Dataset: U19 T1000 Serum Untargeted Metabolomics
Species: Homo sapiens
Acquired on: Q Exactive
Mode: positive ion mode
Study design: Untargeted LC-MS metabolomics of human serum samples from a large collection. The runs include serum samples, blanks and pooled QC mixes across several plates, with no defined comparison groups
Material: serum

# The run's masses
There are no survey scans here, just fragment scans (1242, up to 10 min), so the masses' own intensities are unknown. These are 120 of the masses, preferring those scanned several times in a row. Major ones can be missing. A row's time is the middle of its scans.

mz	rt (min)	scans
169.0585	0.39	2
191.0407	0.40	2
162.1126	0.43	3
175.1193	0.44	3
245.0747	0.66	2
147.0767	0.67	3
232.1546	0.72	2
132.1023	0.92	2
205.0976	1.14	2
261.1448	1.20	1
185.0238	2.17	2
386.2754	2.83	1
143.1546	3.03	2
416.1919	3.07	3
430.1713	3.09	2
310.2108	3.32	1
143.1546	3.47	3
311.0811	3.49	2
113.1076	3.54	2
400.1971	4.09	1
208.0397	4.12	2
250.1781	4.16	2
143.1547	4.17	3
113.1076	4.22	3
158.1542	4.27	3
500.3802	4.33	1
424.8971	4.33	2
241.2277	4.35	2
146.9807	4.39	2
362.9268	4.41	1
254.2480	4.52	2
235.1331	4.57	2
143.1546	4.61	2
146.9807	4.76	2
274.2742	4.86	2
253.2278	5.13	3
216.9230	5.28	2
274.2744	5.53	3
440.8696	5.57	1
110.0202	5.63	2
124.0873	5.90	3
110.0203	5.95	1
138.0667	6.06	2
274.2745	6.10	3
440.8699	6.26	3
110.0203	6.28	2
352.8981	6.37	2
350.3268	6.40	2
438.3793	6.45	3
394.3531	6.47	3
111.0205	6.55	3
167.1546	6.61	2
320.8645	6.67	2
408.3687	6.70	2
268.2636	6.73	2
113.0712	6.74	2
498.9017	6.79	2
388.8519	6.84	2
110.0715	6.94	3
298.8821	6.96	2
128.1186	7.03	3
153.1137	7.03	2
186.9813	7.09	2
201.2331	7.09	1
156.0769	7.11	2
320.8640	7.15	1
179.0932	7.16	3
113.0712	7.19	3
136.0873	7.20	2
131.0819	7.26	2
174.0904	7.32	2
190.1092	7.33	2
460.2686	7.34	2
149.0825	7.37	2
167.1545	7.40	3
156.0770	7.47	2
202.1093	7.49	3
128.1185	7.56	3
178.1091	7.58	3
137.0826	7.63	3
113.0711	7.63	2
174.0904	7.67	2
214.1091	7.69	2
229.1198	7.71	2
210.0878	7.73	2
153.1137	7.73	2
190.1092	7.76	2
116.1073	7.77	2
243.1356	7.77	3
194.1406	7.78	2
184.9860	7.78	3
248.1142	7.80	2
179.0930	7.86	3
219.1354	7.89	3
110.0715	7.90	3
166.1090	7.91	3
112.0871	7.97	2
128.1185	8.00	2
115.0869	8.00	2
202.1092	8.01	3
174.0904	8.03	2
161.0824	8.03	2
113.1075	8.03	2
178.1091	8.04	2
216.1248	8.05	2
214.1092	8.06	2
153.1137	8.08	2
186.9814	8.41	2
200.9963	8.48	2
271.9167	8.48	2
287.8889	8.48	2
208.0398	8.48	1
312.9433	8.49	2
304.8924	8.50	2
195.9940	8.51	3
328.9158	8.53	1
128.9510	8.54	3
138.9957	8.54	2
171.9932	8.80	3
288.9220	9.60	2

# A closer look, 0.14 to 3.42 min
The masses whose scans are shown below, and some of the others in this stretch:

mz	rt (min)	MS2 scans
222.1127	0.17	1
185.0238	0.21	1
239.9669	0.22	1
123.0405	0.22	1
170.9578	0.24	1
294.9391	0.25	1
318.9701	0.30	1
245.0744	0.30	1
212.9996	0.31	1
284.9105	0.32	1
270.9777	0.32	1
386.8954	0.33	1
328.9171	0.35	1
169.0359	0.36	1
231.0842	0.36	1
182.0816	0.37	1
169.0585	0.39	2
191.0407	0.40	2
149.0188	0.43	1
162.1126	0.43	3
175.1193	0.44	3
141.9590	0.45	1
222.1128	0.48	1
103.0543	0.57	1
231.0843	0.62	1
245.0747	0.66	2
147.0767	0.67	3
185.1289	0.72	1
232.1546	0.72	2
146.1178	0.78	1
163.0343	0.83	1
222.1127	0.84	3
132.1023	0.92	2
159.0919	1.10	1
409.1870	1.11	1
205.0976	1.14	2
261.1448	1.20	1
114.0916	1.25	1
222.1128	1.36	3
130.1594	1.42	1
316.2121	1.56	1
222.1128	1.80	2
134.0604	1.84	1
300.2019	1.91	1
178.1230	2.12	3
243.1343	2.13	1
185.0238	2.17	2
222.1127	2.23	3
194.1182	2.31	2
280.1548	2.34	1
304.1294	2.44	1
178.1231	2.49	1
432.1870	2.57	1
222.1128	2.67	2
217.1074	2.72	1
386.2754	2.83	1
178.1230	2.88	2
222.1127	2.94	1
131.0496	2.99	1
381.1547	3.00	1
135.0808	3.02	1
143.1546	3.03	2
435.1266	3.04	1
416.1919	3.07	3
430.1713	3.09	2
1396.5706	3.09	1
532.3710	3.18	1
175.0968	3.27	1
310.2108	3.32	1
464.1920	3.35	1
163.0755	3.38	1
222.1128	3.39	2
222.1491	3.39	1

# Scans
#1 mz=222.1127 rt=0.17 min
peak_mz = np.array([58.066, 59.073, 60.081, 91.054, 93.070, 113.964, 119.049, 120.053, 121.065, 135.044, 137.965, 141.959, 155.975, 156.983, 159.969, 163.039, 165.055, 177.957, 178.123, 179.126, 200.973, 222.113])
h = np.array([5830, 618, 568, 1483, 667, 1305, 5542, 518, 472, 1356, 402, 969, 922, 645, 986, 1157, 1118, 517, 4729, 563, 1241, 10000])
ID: Composition C12H16NO3+; not identified further.
Peak formulas, by exact mass:
- 222.113 C12H16NO3+ precursor
- 178.123 C11H16NO+ loss of CO2
- 165.055 C9H9O3+ loss of C3H7N
- 163.039 C9H7O3+ loss of C3H9N
- 135.044 C8H7O2+ loss of C4H9NO
- 121.065 C8H9O+
- 119.049 C8H7O+
- 93.070 C7H9+
- 91.054 C7H7+
- 60.081 C3H10N+
- 58.066 C3H8N+

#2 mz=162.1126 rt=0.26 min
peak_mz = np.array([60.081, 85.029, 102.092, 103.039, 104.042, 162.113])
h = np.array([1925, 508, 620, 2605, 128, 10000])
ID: Composition C7H16NO3+; not identified further.
Peak formulas, by exact mass:
- 162.113 C7H16NO3+ precursor
- 103.039 C4H7O3+ loss of C3H9N
- 102.092 C5H12NO+ loss of C2H4O2
- 85.029 C4H5O2+
- 60.081 C3H10N+

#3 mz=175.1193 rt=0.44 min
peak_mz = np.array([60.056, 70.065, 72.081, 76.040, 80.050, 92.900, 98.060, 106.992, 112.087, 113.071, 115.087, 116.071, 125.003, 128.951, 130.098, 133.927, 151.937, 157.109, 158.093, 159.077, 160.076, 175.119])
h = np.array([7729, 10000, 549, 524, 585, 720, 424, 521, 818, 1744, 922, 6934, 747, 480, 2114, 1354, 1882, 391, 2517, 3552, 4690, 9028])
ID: C6H14N4O2, [M+H]+: Arginine or an isomer (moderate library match). N=C(N)NCCCC(N)C(=O)O. Belongs to Organic acids and derivatives / Carboxylic acids and derivatives.
Peak formulas, by exact mass:
- 175.119 C6H15N4O2+ precursor
- 158.093 C6H12N3O2+ loss of NH3
- 157.109 C6H13N4O+ loss of H2O
- 130.098 C5H12N3O+ loss of CH3NO
- 116.071 C5H10NO2+ loss of CH5N3
- 115.087 C5H11N2O+ loss of CH4N2O
- 113.071 C5H9N2O+ loss of CH6N2O
- 112.087 C5H10N3+ loss of CH5NO2
- 72.081 C4H10N+
- 70.065 C4H8N+

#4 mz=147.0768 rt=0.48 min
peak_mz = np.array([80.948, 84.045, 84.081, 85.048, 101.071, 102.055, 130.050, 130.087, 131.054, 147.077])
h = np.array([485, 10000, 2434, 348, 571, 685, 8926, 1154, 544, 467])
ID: C5H10N2O3, seen as [M+H]+. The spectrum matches Glutamine, O=C(N)CCC(N)C(=O)O (MSI level 2). (Carboxylic acids and derivatives).
Peak formulas, by exact mass:
- 147.077 C5H11N2O3+ precursor
- 130.050 C5H8NO3+ loss of NH3
- 102.055 C4H8NO2+ loss of CH3NO
- 101.071 C4H9N2O+ loss of CH2O2
- 84.045 C4H6NO+ loss of CH5NO2

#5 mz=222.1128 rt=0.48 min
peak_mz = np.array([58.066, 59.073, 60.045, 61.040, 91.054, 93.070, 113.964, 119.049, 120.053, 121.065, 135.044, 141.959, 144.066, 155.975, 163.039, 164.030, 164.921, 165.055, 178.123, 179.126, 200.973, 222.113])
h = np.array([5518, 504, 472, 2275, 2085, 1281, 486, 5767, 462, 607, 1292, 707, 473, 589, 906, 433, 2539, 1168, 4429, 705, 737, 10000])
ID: Composition C12H16NO3+; not identified further.
Peak formulas, by exact mass:
- 222.113 C12H16NO3+ precursor
- 178.123 C11H16NO+ loss of CO2
- 165.055 C9H9O3+ loss of C3H7N
- 163.039 C9H7O3+ loss of C3H9N
- 144.066 C6H10NO3+ loss of C6H6
- 135.044 C8H7O2+ loss of C4H9NO
- 121.065 C8H9O+
- 119.049 C8H7O+
- 93.070 C7H9+
- 91.054 C7H7+
- 60.045 C2H6NO+
- 58.066 C3H8N+

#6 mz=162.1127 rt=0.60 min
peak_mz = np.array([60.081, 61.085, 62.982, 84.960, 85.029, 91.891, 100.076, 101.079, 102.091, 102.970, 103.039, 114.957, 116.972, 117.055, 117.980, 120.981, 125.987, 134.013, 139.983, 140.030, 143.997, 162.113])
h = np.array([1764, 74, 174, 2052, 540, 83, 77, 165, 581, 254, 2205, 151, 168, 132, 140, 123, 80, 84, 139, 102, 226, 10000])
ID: Composition C7H16NO3+; not identified further.
Peak formulas, by exact mass:
- 162.113 C7H16NO3+ precursor
- 117.055 C5H9O3+ loss of C2H7N
- 103.039 C4H7O3+ loss of C3H9N
- 102.091 C5H12NO+ loss of C2H4O2
- 85.029 C4H5O2+
- 60.081 C3H10N+

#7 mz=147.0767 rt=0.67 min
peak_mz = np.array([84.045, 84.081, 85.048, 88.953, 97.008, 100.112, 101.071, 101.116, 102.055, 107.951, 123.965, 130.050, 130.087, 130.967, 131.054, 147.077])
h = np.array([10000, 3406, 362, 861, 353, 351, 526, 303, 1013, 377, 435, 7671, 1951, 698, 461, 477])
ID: Glutamine, NC(=O)CCC(N)C(=O)O; C5H10N2O3, [M+H]+. No standard was run. Likely class: Carboxylic acids and derivatives.
Peak formulas, by exact mass:
- 147.077 C5H11N2O3+ precursor
- 130.050 C5H8NO3+ loss of NH3
- 102.055 C4H8NO2+ loss of CH3NO
- 101.071 C4H9N2O+ loss of CH2O2
- 84.045 C4H6NO+ loss of CH5NO2
Structure candidates for C5H10N2O3 [M+H]+, most likely first:
- Glutamine, NC(=O)CCC(N)C(=O)O: 0.96
- none of these: 0.04

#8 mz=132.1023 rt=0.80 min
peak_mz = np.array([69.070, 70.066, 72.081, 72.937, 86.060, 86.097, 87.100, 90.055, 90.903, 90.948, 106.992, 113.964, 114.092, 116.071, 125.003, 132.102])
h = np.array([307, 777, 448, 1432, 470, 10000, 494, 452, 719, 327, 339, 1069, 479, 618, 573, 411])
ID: C6H14NO2+; most likely C6H13NO2 as [M+H]+. No structure assigned. Likely class: Carboxylic acids and derivatives.
Peak formulas, by exact mass:
- 132.102 C6H14NO2+ precursor
- 116.071 C5H10NO2+ loss of CH4
- 114.092 C6H12NO+ loss of H2O
- 90.055 C3H8NO2+ loss of C3H6
- 86.097 C5H12N+ loss of CH2O2
- 86.060 C4H8NO+ loss of C2H6O
- 72.081 C4H10N+ loss of C2H4O2
- 70.066 C4H8N+ loss of C2H6O2
Structure candidates for C6H13NO2 [M+H]+, most likely first:
- Leucine, CC(C)CC(N)C(=O)O: 0.29
- Isoleucine, CCC(C)C(N)C(=O)O: 0.12
- Norleucine, CCCCC(N)C(=O)O: 0.05
- none of these: 0.54

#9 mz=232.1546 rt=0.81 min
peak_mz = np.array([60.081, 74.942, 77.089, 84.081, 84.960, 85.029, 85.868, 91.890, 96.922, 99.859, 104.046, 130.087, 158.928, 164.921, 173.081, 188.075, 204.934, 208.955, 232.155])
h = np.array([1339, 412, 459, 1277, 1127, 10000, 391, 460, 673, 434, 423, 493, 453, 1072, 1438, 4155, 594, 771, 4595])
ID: Level 3: CAR 4:0 | C11H21NO4 | [M+H]+.
Peak formulas, by exact mass:
- 232.155 C11H22NO4+ precursor
- 173.081 C8H13O4+ loss of C3H9N
- 130.087 C6H12NO2+
- 85.029 C4H5O2+
- 84.081 C5H10N+
- 60.081 C3H10N+

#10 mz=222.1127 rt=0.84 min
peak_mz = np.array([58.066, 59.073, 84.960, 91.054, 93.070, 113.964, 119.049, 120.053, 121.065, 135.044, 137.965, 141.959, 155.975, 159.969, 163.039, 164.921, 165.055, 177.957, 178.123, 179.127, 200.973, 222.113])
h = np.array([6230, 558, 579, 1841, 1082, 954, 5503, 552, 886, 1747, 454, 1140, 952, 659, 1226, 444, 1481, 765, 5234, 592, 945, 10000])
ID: Composition C12H16NO3+; not identified further.
Peak formulas, by exact mass:
- 222.113 C12H16NO3+ precursor
- 178.123 C11H16NO+ loss of CO2
- 165.055 C9H9O3+ loss of C3H7N
- 163.039 C9H7O3+ loss of C3H9N
- 135.044 C8H7O2+ loss of C4H9NO
- 121.065 C8H9O+
- 119.049 C8H7O+
- 93.070 C7H9+
- 91.054 C7H7+
- 58.066 C3H8N+

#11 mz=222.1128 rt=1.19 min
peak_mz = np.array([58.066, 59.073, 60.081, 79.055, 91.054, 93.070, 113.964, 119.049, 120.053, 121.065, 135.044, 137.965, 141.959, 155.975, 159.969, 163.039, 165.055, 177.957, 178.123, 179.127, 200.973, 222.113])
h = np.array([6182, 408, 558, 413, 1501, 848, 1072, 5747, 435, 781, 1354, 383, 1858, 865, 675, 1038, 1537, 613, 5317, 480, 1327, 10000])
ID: Composition C12H16NO3+; not identified further.
Peak formulas, by exact mass:
- 222.113 C12H16NO3+ precursor
- 178.123 C11H16NO+ loss of CO2
- 165.055 C9H9O3+ loss of C3H7N
- 163.039 C9H7O3+ loss of C3H9N
- 135.044 C8H7O2+ loss of C4H9NO
- 121.065 C8H9O+
- 119.049 C8H7O+
- 93.070 C7H9+
- 91.054 C7H7+
- 79.055 C6H7+
- 60.081 C3H10N+
- 58.066 C3H8N+

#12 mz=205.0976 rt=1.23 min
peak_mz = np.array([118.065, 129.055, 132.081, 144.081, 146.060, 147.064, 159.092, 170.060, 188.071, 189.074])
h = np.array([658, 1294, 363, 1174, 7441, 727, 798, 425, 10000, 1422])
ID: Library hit: Tryptophan; C11H12N2O2; [M+H]+; NC(Cc1c[nH]c2ccccc12)C(=O)O. Alternative with the same formula: O=C(O)CNCc1c[nH]c2ccccc12.
Peak formulas, by exact mass:
- 188.071 C11H10NO2+ loss of NH3
- 170.060 C11H8NO+ loss of H2O + NH3
- 159.092 C10H11N2+ loss of CH2O2
- 146.060 C9H8NO+ loss of C2H5NO
- 144.081 C10H10N+ loss of CH3NO2
- 132.081 C9H10N+ loss of C2H3NO2
- 118.065 C8H8N+ loss of C3H5NO2

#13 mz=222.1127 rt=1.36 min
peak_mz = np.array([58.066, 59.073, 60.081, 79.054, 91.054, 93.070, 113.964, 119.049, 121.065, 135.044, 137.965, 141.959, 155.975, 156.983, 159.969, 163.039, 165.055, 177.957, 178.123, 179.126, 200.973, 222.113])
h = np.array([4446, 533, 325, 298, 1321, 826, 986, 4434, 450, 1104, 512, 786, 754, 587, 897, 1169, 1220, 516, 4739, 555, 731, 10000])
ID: Composition C12H16NO3+; not identified further.
Peak formulas, by exact mass:
- 222.113 C12H16NO3+ precursor
- 178.123 C11H16NO+ loss of CO2
- 165.055 C9H9O3+ loss of C3H7N
- 163.039 C9H7O3+ loss of C3H9N
- 135.044 C8H7O2+ loss of C4H9NO
- 121.065 C8H9O+
- 119.049 C8H7O+
- 93.070 C7H9+
- 91.054 C7H7+
- 79.054 C6H7+
- 60.081 C3H10N+
- 58.066 C3H8N+

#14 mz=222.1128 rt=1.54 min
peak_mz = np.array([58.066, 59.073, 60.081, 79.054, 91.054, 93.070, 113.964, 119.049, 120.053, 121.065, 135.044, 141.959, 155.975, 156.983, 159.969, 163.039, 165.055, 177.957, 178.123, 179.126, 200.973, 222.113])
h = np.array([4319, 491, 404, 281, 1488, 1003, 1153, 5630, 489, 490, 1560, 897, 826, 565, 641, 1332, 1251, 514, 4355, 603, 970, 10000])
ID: Composition C12H16NO3+; not identified further.
Peak formulas, by exact mass:
- 222.113 C12H16NO3+ precursor
- 178.123 C11H16NO+ loss of CO2
- 165.055 C9H9O3+ loss of C3H7N
- 163.039 C9H7O3+ loss of C3H9N
- 135.044 C8H7O2+ loss of C4H9NO
- 121.065 C8H9O+
- 119.049 C8H7O+
- 93.070 C7H9+
- 91.054 C7H7+
- 79.054 C6H7+
- 60.081 C3H10N+
- 58.066 C3H8N+

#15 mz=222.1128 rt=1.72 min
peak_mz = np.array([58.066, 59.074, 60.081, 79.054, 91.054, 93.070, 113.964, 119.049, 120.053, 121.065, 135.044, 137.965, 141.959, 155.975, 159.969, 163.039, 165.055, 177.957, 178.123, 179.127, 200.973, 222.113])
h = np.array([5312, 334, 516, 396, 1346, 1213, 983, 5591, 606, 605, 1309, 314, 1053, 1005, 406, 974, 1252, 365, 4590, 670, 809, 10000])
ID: Composition C12H16NO3+; not identified further.
Peak formulas, by exact mass:
- 222.113 C12H16NO3+ precursor
- 178.123 C11H16NO+ loss of CO2
- 165.055 C9H9O3+ loss of C3H7N
- 163.039 C9H7O3+ loss of C3H9N
- 135.044 C8H7O2+ loss of C4H9NO
- 121.065 C8H9O+
- 119.049 C8H7O+
- 93.070 C7H9+
- 91.054 C7H7+
- 79.054 C6H7+
- 60.081 C3H10N+
- 58.066 C3H8N+

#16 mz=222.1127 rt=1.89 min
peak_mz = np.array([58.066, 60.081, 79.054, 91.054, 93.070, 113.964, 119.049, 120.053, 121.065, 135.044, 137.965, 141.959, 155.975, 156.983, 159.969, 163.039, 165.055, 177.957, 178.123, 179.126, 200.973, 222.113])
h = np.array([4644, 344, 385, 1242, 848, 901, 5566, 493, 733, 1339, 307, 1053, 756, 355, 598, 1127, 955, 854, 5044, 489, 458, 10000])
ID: Composition C12H16NO3+; not identified further.
Peak formulas, by exact mass:
- 222.113 C12H16NO3+ precursor
- 178.123 C11H16NO+ loss of CO2
- 165.055 C9H9O3+ loss of C3H7N
- 163.039 C9H7O3+ loss of C3H9N
- 135.044 C8H7O2+ loss of C4H9NO
- 121.065 C8H9O+
- 119.049 C8H7O+
- 93.070 C7H9+
- 91.054 C7H7+
- 79.054 C6H7+
- 60.081 C3H10N+
- 58.066 C3H8N+

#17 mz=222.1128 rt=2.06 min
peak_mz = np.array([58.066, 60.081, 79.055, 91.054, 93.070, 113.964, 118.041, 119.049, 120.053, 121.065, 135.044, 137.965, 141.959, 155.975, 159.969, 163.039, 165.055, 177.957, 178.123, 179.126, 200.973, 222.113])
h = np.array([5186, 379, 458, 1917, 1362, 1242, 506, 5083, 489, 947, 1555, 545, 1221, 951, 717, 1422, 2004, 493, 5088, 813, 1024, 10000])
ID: Composition C12H16NO3+; not identified further.
Peak formulas, by exact mass:
- 222.113 C12H16NO3+ precursor
- 178.123 C11H16NO+ loss of CO2
- 165.055 C9H9O3+ loss of C3H7N
- 163.039 C9H7O3+ loss of C3H9N
- 135.044 C8H7O2+ loss of C4H9NO
- 121.065 C8H9O+
- 119.049 C8H7O+
- 93.070 C7H9+
- 91.054 C7H7+
- 79.055 C6H7+
- 60.081 C3H10N+
- 58.066 C3H8N+

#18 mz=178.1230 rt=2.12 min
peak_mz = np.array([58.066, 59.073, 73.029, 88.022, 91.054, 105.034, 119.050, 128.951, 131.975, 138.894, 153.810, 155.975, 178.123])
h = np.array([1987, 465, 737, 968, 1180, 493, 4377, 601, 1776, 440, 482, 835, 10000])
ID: Composition C11H16NO+; not identified further.
Peak formulas, by exact mass:
- 178.123 C11H16NO+ precursor
- 119.050 C8H7O+ loss of C3H9N
- 105.034 C7H5O+ loss of C4H11N
- 91.054 C7H7+ loss of C4H9NO
- 58.066 C3H8N+

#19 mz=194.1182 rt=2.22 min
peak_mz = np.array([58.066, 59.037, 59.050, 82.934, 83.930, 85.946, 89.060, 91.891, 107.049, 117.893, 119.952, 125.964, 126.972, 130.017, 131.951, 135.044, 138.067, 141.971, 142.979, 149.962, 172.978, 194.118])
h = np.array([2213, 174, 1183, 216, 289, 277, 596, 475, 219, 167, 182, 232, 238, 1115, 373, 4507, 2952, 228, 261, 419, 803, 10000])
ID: Composition C11H16NO2+; not identified further.
Peak formulas, by exact mass:
- 194.118 C11H16NO2+ precursor
- 135.044 C8H7O2+ loss of C3H9N
- 107.049 C7H7O+ loss of C4H9NO
- 59.050 C3H7O+
- 58.066 C3H8N+

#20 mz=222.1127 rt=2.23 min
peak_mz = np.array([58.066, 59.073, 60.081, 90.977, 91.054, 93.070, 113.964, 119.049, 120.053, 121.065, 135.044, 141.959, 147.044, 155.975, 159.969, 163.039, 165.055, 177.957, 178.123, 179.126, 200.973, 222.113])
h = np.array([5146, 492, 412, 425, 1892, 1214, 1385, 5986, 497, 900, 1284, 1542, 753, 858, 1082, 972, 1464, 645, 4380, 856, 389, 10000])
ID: Composition C12H16NO3+; not identified further.
Peak formulas, by exact mass:
- 222.113 C12H16NO3+ precursor
- 178.123 C11H16NO+ loss of CO2
- 165.055 C9H9O3+ loss of C3H7N
- 163.039 C9H7O3+ loss of C3H9N
- 147.044 C9H7O2+ loss of C3H9NO
- 135.044 C8H7O2+ loss of C4H9NO
- 121.065 C8H9O+
- 119.049 C8H7O+
- 93.070 C7H9+
- 91.054 C7H7+
- 60.081 C3H10N+
- 58.066 C3H8N+

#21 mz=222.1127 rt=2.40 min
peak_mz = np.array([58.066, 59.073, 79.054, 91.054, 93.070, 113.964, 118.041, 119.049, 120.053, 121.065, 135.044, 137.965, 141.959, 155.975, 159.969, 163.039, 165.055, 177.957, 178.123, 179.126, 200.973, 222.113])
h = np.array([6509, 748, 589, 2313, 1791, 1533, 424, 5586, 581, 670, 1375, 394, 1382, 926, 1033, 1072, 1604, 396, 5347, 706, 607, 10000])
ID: Composition C12H16NO3+; not identified further.
Peak formulas, by exact mass:
- 222.113 C12H16NO3+ precursor
- 178.123 C11H16NO+ loss of CO2
- 165.055 C9H9O3+ loss of C3H7N
- 163.039 C9H7O3+ loss of C3H9N
- 135.044 C8H7O2+ loss of C4H9NO
- 121.065 C8H9O+
- 119.049 C8H7O+
- 93.070 C7H9+
- 91.054 C7H7+
- 79.054 C6H7+
- 58.066 C3H8N+

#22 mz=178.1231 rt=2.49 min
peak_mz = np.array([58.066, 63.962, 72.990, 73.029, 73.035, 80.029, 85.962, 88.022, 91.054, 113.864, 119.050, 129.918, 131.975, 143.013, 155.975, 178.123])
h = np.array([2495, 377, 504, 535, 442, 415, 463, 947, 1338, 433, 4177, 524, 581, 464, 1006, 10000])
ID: Composition C11H16NO+; not identified further.
Peak formulas, by exact mass:
- 178.123 C11H16NO+ precursor
- 119.050 C8H7O+ loss of C3H9N
- 91.054 C7H7+ loss of C4H9NO
- 58.066 C3H8N+
Structure candidates for C11H16NO [M]+, most likely first:
- trimethyl(phenacyl)azanium, C[N+](C)(C)CC(=O)c1ccccc1: 0.40
- (2-formylphenyl)methyl-trimethylazanium, C[N+](C)(C)Cc1ccccc1C=O: 0.14
- (3-formylphenyl)methyl-trimethylazanium, C[N+](C)(C)Cc1cccc(C=O)c1: 0.10
- (4-formylphenyl)methyl-trimethylazanium, C[N+](C)(C)Cc1ccc(C=O)cc1: 0.03
- none of these: 0.33

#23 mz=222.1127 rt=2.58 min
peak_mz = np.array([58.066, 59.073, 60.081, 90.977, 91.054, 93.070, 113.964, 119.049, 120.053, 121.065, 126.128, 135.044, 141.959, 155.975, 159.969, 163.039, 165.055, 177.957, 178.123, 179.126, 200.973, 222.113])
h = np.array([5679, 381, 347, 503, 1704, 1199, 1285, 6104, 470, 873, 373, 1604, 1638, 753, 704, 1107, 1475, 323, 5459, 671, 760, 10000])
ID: Composition C12H16NO3+; not identified further.
Peak formulas, by exact mass:
- 222.113 C12H16NO3+ precursor
- 178.123 C11H16NO+ loss of CO2
- 165.055 C9H9O3+ loss of C3H7N
- 163.039 C9H7O3+ loss of C3H9N
- 135.044 C8H7O2+ loss of C4H9NO
- 121.065 C8H9O+
- 119.049 C8H7O+
- 93.070 C7H9+
- 91.054 C7H7+
- 60.081 C3H10N+
- 58.066 C3H8N+

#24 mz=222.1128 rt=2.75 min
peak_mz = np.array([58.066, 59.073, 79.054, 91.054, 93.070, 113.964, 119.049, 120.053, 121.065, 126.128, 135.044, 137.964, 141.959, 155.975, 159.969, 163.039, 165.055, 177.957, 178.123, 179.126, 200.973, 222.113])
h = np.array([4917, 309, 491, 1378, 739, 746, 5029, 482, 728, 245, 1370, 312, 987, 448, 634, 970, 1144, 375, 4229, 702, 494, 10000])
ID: Composition C12H16NO3+; not identified further.
Peak formulas, by exact mass:
- 222.113 C12H16NO3+ precursor
- 178.123 C11H16NO+ loss of CO2
- 165.055 C9H9O3+ loss of C3H7N
- 163.039 C9H7O3+ loss of C3H9N
- 135.044 C8H7O2+ loss of C4H9NO
- 121.065 C8H9O+
- 119.049 C8H7O+
- 93.070 C7H9+
- 91.054 C7H7+
- 79.054 C6H7+
- 58.066 C3H8N+

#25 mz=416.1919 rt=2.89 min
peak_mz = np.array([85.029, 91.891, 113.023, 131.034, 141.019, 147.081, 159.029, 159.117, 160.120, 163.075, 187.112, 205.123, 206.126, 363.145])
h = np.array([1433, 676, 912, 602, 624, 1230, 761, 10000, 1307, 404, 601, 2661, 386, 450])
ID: C19H30NO9+; most likely C19H26O9 as [M+NH4]+. No structure assigned.
Peak formulas, by exact mass:
- 363.145 C19H23O7+ loss of 2 H2O + NH3
- 205.123 C13H17O2+
- 187.112 C13H15O+
- 163.075 C10H11O2+
- 159.117 C12H15+
- 159.029 C6H7O5+
- 147.081 C10H11O+
- 141.019 C6H5O4+
- 131.034 C5H7O4+
- 113.023 C5H5O3+
- 85.029 C4H5O2+

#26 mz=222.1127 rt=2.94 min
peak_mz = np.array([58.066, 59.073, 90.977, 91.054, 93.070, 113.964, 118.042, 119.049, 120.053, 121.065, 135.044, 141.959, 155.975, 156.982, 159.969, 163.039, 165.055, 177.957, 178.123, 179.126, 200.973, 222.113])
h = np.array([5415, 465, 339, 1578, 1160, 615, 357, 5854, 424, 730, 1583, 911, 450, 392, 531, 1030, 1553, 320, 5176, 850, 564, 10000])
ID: Composition C12H16NO3+; not identified further.
Peak formulas, by exact mass:
- 222.113 C12H16NO3+ precursor
- 178.123 C11H16NO+ loss of CO2
- 165.055 C9H9O3+ loss of C3H7N
- 163.039 C9H7O3+ loss of C3H9N
- 135.044 C8H7O2+ loss of C4H9NO
- 121.065 C8H9O+
- 119.049 C8H7O+
- 93.070 C7H9+
- 91.054 C7H7+
- 58.066 C3H8N+

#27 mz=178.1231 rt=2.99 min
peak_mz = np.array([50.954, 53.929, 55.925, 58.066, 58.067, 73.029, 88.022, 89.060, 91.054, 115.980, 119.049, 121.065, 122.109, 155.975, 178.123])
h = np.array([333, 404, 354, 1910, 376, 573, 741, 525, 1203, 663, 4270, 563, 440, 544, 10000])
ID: Composition C11H16NO+; not identified further.
Peak formulas, by exact mass:
- 178.123 C11H16NO+ precursor
- 121.065 C8H9O+ loss of C3H7N
- 119.049 C8H7O+ loss of C3H9N
- 91.054 C7H7+ loss of C4H9NO
- 58.066 C3H8N+
Structure candidates for C11H16NO [M]+, most likely first:
- trimethyl(phenacyl)azanium, C[N+](C)(C)CC(=O)c1ccccc1: 0.26
- (2-formylphenyl)methyl-trimethylazanium, C[N+](C)(C)Cc1ccccc1C=O: 0.20
- (3-formylphenyl)methyl-trimethylazanium, C[N+](C)(C)Cc1cccc(C=O)c1: 0.13
- [(E)-2-(4-hydroxyphenyl)ethenyl]-trimethylazanium, C[N+](C)(C)C=Cc1ccc(O)cc1: 0.12
- (4-formylphenyl)methyl-trimethylazanium, C[N+](C)(C)Cc1ccc(C=O)cc1: 0.05
- none of these: 0.24

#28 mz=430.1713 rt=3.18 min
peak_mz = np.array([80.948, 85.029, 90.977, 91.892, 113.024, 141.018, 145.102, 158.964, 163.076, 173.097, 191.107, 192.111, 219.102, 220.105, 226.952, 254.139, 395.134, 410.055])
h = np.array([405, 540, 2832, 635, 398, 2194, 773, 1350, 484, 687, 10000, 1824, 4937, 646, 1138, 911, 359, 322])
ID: C19H28NO10+; most likely C19H24O10 as [M+NH4]+. No structure assigned.
Peak formulas, by exact mass:
- 254.139 C13H20NO4+
- 219.102 C13H15O3+
- 191.107 C12H15O2+
- 173.097 C12H13O+
- 163.076 C10H11O2+
- 145.102 C11H13+
- 141.018 C6H5O4+
- 85.029 C4H5O2+
Structure candidates for C19H24O10 [M+NH4]+, most likely first:
- CC(Cc1ccc(C(C)C(=O)OC2OC(C(=O)O)C(O)C(O)C2O)cc1)C(=O)O: 0.14
- CC(Cc1ccc(C(C)C(=O)O)cc1)C(=O)OC1OC(C(=O)O)C(O)C(O)C1O (in silico): 0.04
- none of these: 0.82

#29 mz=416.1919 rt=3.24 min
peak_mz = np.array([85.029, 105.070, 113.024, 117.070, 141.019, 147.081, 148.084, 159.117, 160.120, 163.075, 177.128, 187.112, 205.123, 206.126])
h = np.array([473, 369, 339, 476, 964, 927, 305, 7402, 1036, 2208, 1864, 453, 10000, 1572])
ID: C19H30NO9+; most likely C19H26O9 as [M+NH4]+. No structure assigned.
Peak formulas, by exact mass:
- 205.123 C13H17O2+
- 187.112 C13H15O+
- 177.128 C12H17O+
- 163.075 C10H11O2+
- 159.117 C12H15+
- 147.081 C10H11O+
- 141.019 C6H5O4+
- 117.070 C9H9+
- 85.029 C4H5O2+

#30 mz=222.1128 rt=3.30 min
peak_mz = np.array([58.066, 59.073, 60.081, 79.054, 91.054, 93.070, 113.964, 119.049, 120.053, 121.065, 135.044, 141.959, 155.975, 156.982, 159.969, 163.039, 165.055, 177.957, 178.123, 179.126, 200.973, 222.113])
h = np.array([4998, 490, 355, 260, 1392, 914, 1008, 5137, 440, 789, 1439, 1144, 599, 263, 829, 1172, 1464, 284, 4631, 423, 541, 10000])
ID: Composition C12H16NO3+; not identified further.
Peak formulas, by exact mass:
- 222.113 C12H16NO3+ precursor
- 178.123 C11H16NO+ loss of CO2
- 165.055 C9H9O3+ loss of C3H7N
- 163.039 C9H7O3+ loss of C3H9N
- 135.044 C8H7O2+ loss of C4H9NO
- 121.065 C8H9O+
- 119.049 C8H7O+
- 93.070 C7H9+
- 91.054 C7H7+
- 79.054 C6H7+
- 60.081 C3H10N+
- 58.066 C3H8N+

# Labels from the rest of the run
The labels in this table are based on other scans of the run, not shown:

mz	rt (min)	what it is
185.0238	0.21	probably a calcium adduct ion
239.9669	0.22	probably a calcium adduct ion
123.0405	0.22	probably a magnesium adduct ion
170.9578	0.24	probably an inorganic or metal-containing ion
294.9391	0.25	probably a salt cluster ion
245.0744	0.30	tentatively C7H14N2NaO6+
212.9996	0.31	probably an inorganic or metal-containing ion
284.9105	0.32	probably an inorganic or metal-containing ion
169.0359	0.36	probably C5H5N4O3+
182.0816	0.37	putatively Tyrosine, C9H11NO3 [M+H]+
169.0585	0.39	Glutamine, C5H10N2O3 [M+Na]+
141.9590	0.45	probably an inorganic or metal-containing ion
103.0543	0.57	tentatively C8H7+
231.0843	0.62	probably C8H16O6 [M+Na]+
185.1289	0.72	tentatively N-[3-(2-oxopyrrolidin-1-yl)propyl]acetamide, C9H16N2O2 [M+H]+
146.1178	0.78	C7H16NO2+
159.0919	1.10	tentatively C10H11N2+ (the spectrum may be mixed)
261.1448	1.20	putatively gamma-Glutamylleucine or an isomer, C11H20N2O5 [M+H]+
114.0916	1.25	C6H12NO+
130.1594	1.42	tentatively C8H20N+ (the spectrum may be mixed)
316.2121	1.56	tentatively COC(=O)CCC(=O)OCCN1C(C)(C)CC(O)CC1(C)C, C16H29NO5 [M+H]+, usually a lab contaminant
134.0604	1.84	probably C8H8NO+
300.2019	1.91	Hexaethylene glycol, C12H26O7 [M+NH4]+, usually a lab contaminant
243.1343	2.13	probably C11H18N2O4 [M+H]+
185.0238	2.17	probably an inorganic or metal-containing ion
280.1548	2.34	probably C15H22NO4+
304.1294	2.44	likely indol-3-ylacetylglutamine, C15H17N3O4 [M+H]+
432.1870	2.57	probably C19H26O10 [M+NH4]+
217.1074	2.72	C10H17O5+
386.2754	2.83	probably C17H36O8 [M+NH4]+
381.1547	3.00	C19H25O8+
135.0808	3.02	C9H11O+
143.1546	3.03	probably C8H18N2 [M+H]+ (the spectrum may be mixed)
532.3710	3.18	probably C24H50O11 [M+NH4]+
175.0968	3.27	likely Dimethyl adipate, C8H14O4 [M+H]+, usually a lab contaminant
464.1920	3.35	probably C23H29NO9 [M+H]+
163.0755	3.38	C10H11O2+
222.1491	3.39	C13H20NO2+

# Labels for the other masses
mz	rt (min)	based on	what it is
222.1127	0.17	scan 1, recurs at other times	C12H16NO3+ (perhaps background, or a peak's tail)
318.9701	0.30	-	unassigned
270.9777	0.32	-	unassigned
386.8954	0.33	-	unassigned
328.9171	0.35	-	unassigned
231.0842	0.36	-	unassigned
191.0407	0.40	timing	probably [M+2Na-H]+ of the molecule that gives 169.0585 (Glutamine)
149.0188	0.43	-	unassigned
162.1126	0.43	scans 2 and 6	C7H16NO3+
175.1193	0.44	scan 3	tentatively Arginine or an isomer, C6H14N4O2 [M+H]+
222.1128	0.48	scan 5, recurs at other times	C12H16NO3+ (perhaps background, or a peak's tail)
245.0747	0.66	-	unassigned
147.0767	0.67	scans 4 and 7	putatively Glutamine, C5H10N2O3 [M+H]+
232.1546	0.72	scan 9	CAR 4:0, C11H21NO4 [M+H]+
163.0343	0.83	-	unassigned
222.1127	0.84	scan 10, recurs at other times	C12H16NO3+ (perhaps background, or a peak's tail)
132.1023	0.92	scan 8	probably C6H13NO2 [M+H]+
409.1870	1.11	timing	probably [2M+H]+ of the molecule that gives 205.0976 (putatively Tryptophan or an isomer)
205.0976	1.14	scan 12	putatively Tryptophan or an isomer, C11H12N2O2 [M+H]+
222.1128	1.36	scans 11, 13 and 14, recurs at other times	C12H16NO3+ (perhaps background, or a peak's tail)
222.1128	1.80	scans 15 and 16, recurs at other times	C12H16NO3+ (perhaps background, or a peak's tail)
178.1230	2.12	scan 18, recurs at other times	C11H16NO+ (perhaps background, or a peak's tail)
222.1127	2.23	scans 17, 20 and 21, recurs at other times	C12H16NO3+ (perhaps background, or a peak's tail)
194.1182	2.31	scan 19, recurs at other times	C11H16NO2+ (perhaps background, or a peak's tail)
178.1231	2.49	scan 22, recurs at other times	C11H16NO+ (perhaps background, or a peak's tail)
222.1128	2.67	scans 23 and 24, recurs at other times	C12H16NO3+ (perhaps background, or a peak's tail)
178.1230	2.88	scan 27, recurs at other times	C11H16NO+ (perhaps background, or a peak's tail)
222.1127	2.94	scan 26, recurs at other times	C12H16NO3+ (perhaps background, or a peak's tail)
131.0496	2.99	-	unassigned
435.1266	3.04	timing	probably [M+Na]+ of the molecule that gives 430.1713 (C19H24O10)
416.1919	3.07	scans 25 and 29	probably C19H26O9 [M+NH4]+
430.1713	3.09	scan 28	probably C19H24O10 [M+NH4]+
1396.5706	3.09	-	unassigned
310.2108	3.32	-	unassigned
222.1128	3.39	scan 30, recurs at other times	C12H16NO3+ (perhaps background, or a peak's tail)

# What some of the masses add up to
- At 0.39 min, 2 masses probably come from one molecule, Glutamine (C5H10N2O3): 169.0585 [M+Na]+ and 191.0407 [M+2Na-H]+.
- At 1.14 min, 2 masses probably come from one molecule, putatively Tryptophan or an isomer (C11H12N2O2): 205.0976 [M+H]+ and 409.1870 [2M+H]+.
- At 3.09 min, 2 masses probably come from one molecule, C19H24O10: 430.1713 [M+NH4]+ and 435.1266 [M+Na]+.